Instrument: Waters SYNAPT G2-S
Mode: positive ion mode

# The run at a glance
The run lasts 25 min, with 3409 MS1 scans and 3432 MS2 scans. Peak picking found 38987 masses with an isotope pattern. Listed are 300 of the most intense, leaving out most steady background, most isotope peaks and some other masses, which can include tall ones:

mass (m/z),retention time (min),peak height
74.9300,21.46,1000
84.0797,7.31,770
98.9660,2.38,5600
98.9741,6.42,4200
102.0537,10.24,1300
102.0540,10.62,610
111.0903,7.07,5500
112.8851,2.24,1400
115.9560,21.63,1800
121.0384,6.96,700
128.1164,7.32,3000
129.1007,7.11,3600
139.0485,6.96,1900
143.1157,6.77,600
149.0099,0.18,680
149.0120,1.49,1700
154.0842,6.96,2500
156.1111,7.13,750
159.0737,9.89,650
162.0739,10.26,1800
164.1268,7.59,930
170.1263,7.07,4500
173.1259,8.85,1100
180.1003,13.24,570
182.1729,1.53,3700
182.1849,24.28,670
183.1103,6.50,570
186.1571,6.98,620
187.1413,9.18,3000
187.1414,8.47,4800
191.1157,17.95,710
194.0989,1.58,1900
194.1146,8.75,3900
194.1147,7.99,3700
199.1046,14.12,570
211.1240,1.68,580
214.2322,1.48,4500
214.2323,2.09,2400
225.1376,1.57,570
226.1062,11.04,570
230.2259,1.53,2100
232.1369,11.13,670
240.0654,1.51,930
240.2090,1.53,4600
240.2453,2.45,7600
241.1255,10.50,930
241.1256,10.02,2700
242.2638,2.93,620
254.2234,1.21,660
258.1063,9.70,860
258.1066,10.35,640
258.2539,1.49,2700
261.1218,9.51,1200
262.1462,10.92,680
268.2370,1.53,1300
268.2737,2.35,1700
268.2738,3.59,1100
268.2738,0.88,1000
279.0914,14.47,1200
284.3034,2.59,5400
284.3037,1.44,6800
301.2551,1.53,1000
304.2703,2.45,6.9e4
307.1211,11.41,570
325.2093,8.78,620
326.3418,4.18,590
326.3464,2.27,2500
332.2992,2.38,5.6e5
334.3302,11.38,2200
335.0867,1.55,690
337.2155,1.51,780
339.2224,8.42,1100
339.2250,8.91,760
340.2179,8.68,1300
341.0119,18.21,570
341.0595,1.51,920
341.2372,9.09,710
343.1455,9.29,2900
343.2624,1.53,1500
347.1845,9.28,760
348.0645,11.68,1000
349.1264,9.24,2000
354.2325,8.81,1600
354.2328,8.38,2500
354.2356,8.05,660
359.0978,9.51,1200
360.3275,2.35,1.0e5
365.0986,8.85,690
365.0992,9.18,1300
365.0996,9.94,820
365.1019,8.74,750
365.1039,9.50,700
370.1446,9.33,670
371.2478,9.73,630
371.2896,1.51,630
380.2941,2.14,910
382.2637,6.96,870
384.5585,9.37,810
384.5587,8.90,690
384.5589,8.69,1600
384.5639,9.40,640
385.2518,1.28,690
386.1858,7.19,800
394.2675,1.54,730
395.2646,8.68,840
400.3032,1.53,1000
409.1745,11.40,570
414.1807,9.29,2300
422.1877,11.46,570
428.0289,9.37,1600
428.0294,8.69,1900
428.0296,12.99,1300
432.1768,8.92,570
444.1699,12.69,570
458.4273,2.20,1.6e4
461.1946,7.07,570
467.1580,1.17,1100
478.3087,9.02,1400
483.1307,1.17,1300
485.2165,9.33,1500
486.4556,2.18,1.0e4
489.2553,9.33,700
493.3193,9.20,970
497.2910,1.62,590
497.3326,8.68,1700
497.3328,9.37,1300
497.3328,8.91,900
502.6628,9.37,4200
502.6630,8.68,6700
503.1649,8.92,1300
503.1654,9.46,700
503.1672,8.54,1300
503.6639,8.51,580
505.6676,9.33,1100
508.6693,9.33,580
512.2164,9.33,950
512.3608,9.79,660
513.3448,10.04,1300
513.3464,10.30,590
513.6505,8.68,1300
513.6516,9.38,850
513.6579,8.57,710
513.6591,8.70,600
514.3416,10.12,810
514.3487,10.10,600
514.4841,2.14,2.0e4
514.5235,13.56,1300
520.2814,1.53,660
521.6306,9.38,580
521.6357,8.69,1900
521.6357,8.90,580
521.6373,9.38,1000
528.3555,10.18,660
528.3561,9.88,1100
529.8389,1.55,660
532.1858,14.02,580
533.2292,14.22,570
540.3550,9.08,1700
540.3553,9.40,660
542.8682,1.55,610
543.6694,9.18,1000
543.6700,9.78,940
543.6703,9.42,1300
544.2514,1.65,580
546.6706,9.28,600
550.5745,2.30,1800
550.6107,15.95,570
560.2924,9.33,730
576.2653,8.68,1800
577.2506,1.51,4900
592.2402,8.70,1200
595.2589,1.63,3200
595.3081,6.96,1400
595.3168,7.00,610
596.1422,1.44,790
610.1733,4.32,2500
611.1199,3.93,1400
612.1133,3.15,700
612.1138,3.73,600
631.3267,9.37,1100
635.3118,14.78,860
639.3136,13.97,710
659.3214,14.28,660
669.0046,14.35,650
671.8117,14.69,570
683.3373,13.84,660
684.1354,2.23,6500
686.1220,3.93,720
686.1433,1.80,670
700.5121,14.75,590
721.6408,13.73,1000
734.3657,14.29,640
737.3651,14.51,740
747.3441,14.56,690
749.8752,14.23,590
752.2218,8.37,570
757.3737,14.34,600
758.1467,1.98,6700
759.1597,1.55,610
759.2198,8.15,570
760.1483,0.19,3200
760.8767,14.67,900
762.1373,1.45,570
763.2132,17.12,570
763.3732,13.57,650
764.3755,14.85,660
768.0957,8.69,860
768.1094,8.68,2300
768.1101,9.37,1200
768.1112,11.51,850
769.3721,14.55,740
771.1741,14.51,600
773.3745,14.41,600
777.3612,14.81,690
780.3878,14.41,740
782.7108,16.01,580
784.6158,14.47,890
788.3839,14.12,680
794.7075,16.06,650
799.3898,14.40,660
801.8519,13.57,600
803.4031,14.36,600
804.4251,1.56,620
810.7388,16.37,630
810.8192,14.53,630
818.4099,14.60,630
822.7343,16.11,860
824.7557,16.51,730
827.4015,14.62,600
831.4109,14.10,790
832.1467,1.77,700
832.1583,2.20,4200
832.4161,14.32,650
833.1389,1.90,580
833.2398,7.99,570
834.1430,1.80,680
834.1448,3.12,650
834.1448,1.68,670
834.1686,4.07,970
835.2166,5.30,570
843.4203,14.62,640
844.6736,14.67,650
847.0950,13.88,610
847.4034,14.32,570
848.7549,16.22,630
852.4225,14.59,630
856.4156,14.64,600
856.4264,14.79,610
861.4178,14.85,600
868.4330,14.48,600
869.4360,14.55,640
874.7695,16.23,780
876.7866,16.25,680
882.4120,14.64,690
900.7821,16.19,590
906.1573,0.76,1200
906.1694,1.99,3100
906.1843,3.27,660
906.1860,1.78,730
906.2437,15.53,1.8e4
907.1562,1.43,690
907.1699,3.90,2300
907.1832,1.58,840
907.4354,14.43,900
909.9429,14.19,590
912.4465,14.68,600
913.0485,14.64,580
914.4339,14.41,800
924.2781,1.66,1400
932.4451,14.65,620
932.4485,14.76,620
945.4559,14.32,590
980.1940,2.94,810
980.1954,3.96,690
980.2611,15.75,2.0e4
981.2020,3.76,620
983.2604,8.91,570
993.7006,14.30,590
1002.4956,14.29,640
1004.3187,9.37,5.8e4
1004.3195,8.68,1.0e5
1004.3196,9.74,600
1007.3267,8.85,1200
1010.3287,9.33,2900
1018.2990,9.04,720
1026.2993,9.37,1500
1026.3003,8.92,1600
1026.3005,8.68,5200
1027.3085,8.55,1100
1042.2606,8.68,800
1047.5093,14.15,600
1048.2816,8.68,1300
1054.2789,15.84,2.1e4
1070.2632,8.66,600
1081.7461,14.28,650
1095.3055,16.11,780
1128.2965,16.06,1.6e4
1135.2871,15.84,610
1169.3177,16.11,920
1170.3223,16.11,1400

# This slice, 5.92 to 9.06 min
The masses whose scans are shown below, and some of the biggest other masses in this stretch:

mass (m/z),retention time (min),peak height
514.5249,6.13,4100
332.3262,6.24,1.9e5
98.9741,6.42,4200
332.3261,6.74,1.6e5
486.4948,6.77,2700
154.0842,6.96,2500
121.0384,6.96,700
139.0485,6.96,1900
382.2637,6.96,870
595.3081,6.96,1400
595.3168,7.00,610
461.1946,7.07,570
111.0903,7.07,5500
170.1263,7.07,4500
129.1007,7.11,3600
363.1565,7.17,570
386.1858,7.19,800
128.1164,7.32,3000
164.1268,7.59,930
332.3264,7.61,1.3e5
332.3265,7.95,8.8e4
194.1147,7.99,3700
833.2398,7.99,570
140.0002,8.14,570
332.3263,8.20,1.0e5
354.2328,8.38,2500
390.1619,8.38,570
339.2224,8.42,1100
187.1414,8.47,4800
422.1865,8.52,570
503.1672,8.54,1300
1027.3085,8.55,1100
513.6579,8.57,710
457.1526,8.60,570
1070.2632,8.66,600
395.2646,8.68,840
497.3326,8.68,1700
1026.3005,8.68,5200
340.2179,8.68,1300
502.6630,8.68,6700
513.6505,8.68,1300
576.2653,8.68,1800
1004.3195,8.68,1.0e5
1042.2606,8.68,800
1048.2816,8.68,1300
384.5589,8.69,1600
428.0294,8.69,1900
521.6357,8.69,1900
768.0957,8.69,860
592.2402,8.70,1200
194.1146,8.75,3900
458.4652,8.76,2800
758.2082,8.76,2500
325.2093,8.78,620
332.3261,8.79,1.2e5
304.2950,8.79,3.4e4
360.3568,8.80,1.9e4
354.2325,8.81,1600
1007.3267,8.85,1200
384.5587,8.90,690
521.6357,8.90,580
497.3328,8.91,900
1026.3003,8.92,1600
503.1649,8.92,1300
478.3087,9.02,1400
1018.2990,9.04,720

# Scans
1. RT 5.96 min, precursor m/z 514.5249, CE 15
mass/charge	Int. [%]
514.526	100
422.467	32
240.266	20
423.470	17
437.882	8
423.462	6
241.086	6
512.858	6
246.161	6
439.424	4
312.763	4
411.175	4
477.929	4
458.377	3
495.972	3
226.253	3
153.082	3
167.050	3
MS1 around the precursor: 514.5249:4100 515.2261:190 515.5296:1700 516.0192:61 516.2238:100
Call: Mass differences fit C3H9NO2 to 423.462. No formula scored well. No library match.

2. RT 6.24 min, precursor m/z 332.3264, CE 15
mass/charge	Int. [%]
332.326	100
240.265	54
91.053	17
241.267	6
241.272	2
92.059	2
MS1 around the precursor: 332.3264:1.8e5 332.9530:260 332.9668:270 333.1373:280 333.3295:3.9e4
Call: Benzyl-dimethyl-tetradecylammonium, CCCCCCCCCCCCCC[N+](C)(C)Cc1ccccc1 or a close isomer (C23H42N, [M]+).
Peak assignments:
m/z 91.053 C7H7+
m/z 240.265 C16H34N+ loss of C7H8
m/z 332.326 precursor

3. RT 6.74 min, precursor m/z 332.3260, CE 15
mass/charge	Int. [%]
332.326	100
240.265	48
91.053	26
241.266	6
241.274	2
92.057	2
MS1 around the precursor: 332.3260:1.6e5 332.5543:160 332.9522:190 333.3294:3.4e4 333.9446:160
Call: Benzyl-dimethyl-tetradecylammonium, CCCCCCCCCCCCCC[N+](C)(C)Cc1ccccc1 or a close isomer (C23H42N, [M]+).
Peak assignments:
m/z 91.053 C7H7+
m/z 240.265 C16H34N+ loss of C7H8
m/z 332.326 precursor

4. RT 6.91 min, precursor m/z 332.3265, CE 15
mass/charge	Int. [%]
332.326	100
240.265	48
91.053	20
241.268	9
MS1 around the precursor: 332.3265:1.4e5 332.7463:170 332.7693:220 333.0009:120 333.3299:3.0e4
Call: Benzyl-dimethyl-tetradecylammonium, CCCCCCCCCCCCCC[N+](C)(C)Cc1ccccc1 or a close isomer (C23H42N, [M]+). Likely class: Benzene and substituted derivatives.
Peak assignments:
m/z 91.053 C7H7+
m/z 240.265 C16H34N+ loss of C7H8
m/z 332.326 precursor

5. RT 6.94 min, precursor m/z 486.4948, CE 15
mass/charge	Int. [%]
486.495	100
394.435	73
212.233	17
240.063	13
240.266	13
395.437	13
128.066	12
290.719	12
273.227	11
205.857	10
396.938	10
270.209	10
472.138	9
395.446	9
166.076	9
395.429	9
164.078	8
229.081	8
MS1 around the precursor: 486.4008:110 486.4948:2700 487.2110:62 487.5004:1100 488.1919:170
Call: Mass differences fit C3H9NO2 to 395.429. No formula scored well. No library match.

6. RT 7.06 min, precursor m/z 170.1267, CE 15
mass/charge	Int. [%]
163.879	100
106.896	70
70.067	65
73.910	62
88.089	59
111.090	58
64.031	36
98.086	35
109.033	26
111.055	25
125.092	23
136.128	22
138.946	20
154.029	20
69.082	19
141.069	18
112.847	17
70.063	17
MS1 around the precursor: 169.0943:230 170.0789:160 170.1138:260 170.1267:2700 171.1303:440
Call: No formula scored well. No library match.

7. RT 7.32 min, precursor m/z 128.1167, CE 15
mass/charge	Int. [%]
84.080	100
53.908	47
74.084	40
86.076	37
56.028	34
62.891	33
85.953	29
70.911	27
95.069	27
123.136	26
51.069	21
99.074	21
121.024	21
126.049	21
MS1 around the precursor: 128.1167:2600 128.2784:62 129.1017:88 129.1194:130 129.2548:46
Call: Mass differences fit 3 H2O to 74.084. No formula scored well. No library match.

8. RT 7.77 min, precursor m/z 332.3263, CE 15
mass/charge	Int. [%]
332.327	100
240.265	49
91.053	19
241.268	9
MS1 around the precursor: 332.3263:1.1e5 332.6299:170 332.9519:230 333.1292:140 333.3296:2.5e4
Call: Benzyl-dimethyl-tetradecylammonium, CCCCCCCCCCCCCC[N+](C)(C)Cc1ccccc1 or a close isomer (C23H42N, [M]+).
Peak assignments:
m/z 91.053 C7H7+
m/z 240.265 C16H34N+ loss of C7H8
m/z 332.327 precursor

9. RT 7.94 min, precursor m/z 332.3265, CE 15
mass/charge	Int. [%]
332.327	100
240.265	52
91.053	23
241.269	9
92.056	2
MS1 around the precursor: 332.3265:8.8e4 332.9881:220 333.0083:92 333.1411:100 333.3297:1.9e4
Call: Benzyl-dimethyl-tetradecylammonium, CCCCCCCCCCCCCC[N+](C)(C)Cc1ccccc1 or a close isomer (C23H42N, [M]+).
Peak assignments:
m/z 91.053 C7H7+
m/z 240.265 C16H34N+ loss of C7H8
m/z 332.327 precursor

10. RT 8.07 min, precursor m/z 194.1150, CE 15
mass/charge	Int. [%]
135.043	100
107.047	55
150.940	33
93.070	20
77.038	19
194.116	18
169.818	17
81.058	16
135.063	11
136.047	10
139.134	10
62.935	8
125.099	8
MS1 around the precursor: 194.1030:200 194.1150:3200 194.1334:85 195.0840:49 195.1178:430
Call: Ion formula C11H16NO2+; adduct and structure open.
Peak assignments:
m/z 77.038 C6H5+ loss of C5H11NO2
m/z 93.070 C7H9+ loss of C4H7NO2
m/z 107.047 C7H7O+ loss of C4H9NO
m/z 135.043 C8H7O2+ loss of C3H9N
m/z 194.116 precursor

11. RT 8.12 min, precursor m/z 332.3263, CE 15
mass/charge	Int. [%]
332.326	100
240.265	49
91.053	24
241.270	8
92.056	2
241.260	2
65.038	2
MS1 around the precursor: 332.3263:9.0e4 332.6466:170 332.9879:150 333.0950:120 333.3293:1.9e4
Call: Benzyl-dimethyl-tetradecylammonium, CCCCCCCCCCCCCC[N+](C)(C)Cc1ccccc1 or a close isomer (C23H42N, [M]+).
Peak assignments:
m/z 91.053 C7H7+
m/z 240.265 C16H34N+ loss of C7H8
m/z 332.326 precursor

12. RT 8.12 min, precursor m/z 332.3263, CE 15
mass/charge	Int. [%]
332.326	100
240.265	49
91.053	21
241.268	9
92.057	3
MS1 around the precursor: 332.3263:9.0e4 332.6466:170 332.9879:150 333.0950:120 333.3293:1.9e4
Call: Benzyl-dimethyl-tetradecylammonium, CCCCCCCCCCCCCC[N+](C)(C)Cc1ccccc1 or a close isomer (C23H42N, [M]+). Likely class: Benzene and substituted derivatives.
Peak assignments:
m/z 91.053 C7H7+
m/z 240.265 C16H34N+ loss of C7H8
m/z 332.326 precursor

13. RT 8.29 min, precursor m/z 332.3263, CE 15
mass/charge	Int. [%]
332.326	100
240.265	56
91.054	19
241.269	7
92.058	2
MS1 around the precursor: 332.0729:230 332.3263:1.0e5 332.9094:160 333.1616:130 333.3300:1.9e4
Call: Benzyl-dimethyl-tetradecylammonium, CCCCCCCCCCCCCC[N+](C)(C)Cc1ccccc1 or a close isomer (C23H42N, [M]+).
Peak assignments:
m/z 91.054 C7H7+
m/z 240.265 C16H34N+ loss of C7H8

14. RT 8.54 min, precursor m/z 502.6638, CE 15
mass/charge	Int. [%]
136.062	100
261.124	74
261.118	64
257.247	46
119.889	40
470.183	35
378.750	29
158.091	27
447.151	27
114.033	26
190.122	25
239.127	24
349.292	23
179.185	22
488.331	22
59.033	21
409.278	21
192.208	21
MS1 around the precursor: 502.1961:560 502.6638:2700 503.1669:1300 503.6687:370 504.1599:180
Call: Likely multiply charged ion. This ion alone may not settle the call. The spectrum may be mixed.

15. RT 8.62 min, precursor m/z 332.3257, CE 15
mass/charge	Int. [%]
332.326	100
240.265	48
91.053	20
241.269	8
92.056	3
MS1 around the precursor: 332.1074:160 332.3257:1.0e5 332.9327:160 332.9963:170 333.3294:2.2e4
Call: Benzyl-dimethyl-tetradecylammonium, CCCCCCCCCCCCCC[N+](C)(C)Cc1ccccc1 or a close isomer (C23H42N, [M]+). Likely class: Benzene and substituted derivatives.
Peak assignments:
m/z 91.053 C7H7+
m/z 240.265 C16H34N+ loss of C7H8
m/z 332.326 precursor

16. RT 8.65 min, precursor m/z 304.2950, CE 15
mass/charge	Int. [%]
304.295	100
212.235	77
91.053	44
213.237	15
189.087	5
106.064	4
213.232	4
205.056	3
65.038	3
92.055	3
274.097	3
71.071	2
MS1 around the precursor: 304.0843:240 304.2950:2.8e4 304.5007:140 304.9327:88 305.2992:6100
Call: Benzododecinium, CCCCCCCCCCCC[N+](C)(C)Cc1ccccc1 or a close isomer (C21H38N, [M]+). Likely class: Benzene and substituted derivatives.
Peak assignments:
m/z 91.053 C7H7+
m/z 106.064 C7H8N+ loss of C14H30
m/z 212.235 C14H30N+ loss of C7H8
m/z 304.295 precursor
Possible structures for C21H38N [M]+ (probability):
Benzododecinium, CCCCCCCCCCCC[N+](C)(C)Cc1ccccc1, p=0.47
none of these, p=0.53

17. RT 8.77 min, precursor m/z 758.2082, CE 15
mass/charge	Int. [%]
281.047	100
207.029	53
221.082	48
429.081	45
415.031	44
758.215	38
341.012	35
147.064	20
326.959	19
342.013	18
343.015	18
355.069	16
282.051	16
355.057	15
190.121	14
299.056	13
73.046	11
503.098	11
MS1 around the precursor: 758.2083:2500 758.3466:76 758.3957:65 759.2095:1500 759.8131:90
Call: Formula candidates: C32H40NO20+ 0.16. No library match.

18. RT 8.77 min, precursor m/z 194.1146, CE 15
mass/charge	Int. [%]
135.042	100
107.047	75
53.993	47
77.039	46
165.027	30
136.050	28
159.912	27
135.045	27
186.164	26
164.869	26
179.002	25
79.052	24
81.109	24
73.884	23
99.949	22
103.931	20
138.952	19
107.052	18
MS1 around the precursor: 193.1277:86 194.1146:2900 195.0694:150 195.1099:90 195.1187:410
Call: Ion formula C11H16NO2+; adduct and structure open. A better scan would help confirm this. Much of the strong signal is not assigned to this ion.

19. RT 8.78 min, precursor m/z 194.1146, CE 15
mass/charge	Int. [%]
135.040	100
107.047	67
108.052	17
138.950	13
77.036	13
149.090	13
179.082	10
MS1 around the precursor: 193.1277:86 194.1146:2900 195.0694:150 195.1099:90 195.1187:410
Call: Ion formula C11H16NO2+; adduct and structure open. A better scan would help confirm this. Much of the strong signal is not assigned to this ion.

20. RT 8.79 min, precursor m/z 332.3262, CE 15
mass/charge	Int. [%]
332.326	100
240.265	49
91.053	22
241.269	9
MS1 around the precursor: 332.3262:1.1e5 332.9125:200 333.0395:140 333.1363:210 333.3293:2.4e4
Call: Ion formula C23H42N+; adduct and structure open. A better scan would help confirm this.

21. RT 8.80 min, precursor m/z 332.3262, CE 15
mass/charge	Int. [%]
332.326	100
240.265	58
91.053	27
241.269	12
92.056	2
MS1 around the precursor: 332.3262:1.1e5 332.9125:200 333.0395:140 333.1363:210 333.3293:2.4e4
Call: Likely Benzyl-dimethyl-tetradecylammonium, CCCCCCCCCCCCCC[N+](C)(C)Cc1ccccc1 or a close isomer (C23H42N, [M]+). A better scan would help confirm this.
Peak assignments:
m/z 91.053 C7H7+
m/z 240.265 C16H34N+ loss of C7H8

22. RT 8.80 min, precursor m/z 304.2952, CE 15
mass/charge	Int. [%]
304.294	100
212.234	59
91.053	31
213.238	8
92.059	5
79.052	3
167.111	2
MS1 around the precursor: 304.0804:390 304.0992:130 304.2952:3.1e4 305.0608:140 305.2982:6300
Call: Formula candidates: C16H38N3O2+ 0.29. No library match.

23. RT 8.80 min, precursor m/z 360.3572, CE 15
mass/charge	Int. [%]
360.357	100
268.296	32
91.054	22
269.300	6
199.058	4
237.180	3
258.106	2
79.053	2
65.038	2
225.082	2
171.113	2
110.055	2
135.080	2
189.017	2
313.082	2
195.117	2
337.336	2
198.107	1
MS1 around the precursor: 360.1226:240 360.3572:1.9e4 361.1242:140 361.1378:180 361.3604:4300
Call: [M]+ of C25H46N; a weak lead is Cetalkonium, CCCCCCCCCCCCCCCC[N+](C)(C)Cc1ccccc1 or something close to it. A better scan would help confirm this.
Peak assignments:
m/z 65.038 C5H5+
m/z 79.053 C6H7+
m/z 91.054 C7H7+
m/z 268.296 C18H38N+ loss of C7H8
m/z 360.357 precursor

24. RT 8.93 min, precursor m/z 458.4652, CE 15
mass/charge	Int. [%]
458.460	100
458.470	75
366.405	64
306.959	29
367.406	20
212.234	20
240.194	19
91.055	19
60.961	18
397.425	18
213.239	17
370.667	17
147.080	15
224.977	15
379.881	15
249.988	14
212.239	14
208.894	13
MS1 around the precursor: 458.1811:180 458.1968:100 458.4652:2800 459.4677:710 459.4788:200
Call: Ion formula probably C32H60N+. A better scan would help confirm this. Much of the strong signal is not assigned to this ion.

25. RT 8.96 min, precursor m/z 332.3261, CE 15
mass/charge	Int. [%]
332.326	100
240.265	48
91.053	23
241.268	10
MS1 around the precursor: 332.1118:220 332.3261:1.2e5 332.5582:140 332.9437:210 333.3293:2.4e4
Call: Benzyl-dimethyl-tetradecylammonium, CCCCCCCCCCCCCC[N+](C)(C)Cc1ccccc1 or a close isomer (C23H42N, [M]+). Likely class: Benzene and substituted derivatives.
Peak assignments:
m/z 91.053 C7H7+
m/z 240.265 C16H34N+ loss of C7H8

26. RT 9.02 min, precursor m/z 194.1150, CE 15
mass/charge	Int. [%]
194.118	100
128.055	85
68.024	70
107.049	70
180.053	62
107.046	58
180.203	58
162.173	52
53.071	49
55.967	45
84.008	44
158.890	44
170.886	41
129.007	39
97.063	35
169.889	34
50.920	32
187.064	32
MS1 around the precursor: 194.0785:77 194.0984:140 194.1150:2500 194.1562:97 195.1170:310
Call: Ion formula C11H16NO2+; adduct and structure open. A better scan would help confirm this. Much of the strong signal is not assigned to this ion.

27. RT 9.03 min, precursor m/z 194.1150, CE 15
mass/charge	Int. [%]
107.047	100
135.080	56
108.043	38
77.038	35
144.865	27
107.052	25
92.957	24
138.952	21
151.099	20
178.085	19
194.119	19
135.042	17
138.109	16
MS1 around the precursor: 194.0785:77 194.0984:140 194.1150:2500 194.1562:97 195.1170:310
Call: Ion formula C11H16NO2+; adduct and structure open. A better scan would help confirm this.
Peak assignments:
m/z 77.038 C6H5+ loss of C5H11NO2
m/z 107.047 C7H7O+ loss of C4H9NO
m/z 108.043 C6H6NO+ loss of C5H10O
m/z 135.042 C8H7O2+ loss of C3H9N
m/z 135.080 C9H11O+ loss of C2H5NO
m/z 178.085 C10H12NO2+ loss of CH4
m/z 194.119 precursor

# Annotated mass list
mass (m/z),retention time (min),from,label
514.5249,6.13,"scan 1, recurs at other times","unassigned (perhaps background, or a peak's tail)"
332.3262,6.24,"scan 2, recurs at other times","Benzyl-dimethyl-tetradecylammonium or an isomer, C23H42N [M]+, usually a lab contaminant (perhaps background, or a peak's tail)"
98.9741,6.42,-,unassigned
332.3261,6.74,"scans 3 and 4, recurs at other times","Benzyl-dimethyl-tetradecylammonium or an isomer, C23H42N [M]+, usually a lab contaminant (perhaps background, or a peak's tail)"
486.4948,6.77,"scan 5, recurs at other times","unassigned (perhaps background, or a peak's tail)"
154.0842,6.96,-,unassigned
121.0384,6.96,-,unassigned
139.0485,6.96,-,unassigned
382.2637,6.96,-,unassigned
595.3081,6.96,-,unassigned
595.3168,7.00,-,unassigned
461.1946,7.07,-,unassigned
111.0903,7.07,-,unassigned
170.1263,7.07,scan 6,unassigned
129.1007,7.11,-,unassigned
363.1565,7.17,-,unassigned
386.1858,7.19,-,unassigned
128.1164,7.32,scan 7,unassigned
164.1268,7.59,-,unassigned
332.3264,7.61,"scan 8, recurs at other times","Benzyl-dimethyl-tetradecylammonium or an isomer, C23H42N [M]+, usually a lab contaminant (perhaps background, or a peak's tail)"
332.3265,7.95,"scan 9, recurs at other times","Benzyl-dimethyl-tetradecylammonium or an isomer, C23H42N [M]+, usually a lab contaminant (perhaps background, or a peak's tail)"
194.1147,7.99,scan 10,C11H16NO2+
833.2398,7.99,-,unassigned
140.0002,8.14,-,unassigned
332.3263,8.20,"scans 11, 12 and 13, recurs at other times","Benzyl-dimethyl-tetradecylammonium or an isomer, C23H42N [M]+, usually a lab contaminant (perhaps background, or a peak's tail)"
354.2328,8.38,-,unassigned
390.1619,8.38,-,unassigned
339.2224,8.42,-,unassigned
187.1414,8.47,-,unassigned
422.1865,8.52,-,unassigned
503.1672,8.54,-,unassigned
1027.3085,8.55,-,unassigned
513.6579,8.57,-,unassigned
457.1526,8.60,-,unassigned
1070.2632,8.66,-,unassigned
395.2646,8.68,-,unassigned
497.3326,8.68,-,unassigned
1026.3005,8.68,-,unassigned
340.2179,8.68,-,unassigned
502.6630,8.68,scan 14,probably a multiply charged ion
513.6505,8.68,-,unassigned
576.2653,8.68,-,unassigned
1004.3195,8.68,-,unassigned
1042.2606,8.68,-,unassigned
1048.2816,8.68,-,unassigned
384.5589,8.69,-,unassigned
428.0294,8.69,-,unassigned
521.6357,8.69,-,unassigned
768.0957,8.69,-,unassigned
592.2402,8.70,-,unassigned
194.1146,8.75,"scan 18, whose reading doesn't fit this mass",unassigned
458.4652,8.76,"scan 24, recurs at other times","tentatively C32H60N+ (the spectrum may be mixed) (perhaps background, or a peak's tail)"
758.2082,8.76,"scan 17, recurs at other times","unassigned (perhaps background, or a peak's tail)"
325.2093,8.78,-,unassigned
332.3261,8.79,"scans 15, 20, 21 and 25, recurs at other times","Benzyl-dimethyl-tetradecylammonium or an isomer, C23H42N [M]+, usually a lab contaminant (perhaps background, or a peak's tail)"
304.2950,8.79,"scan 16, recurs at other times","Benzododecinium or an isomer, C21H38N [M]+, usually a lab contaminant (perhaps background, or a peak's tail)"
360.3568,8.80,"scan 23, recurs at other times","tentatively Cetalkonium or an isomer, C25H46N [M]+, usually a lab contaminant (perhaps background, or a peak's tail)"
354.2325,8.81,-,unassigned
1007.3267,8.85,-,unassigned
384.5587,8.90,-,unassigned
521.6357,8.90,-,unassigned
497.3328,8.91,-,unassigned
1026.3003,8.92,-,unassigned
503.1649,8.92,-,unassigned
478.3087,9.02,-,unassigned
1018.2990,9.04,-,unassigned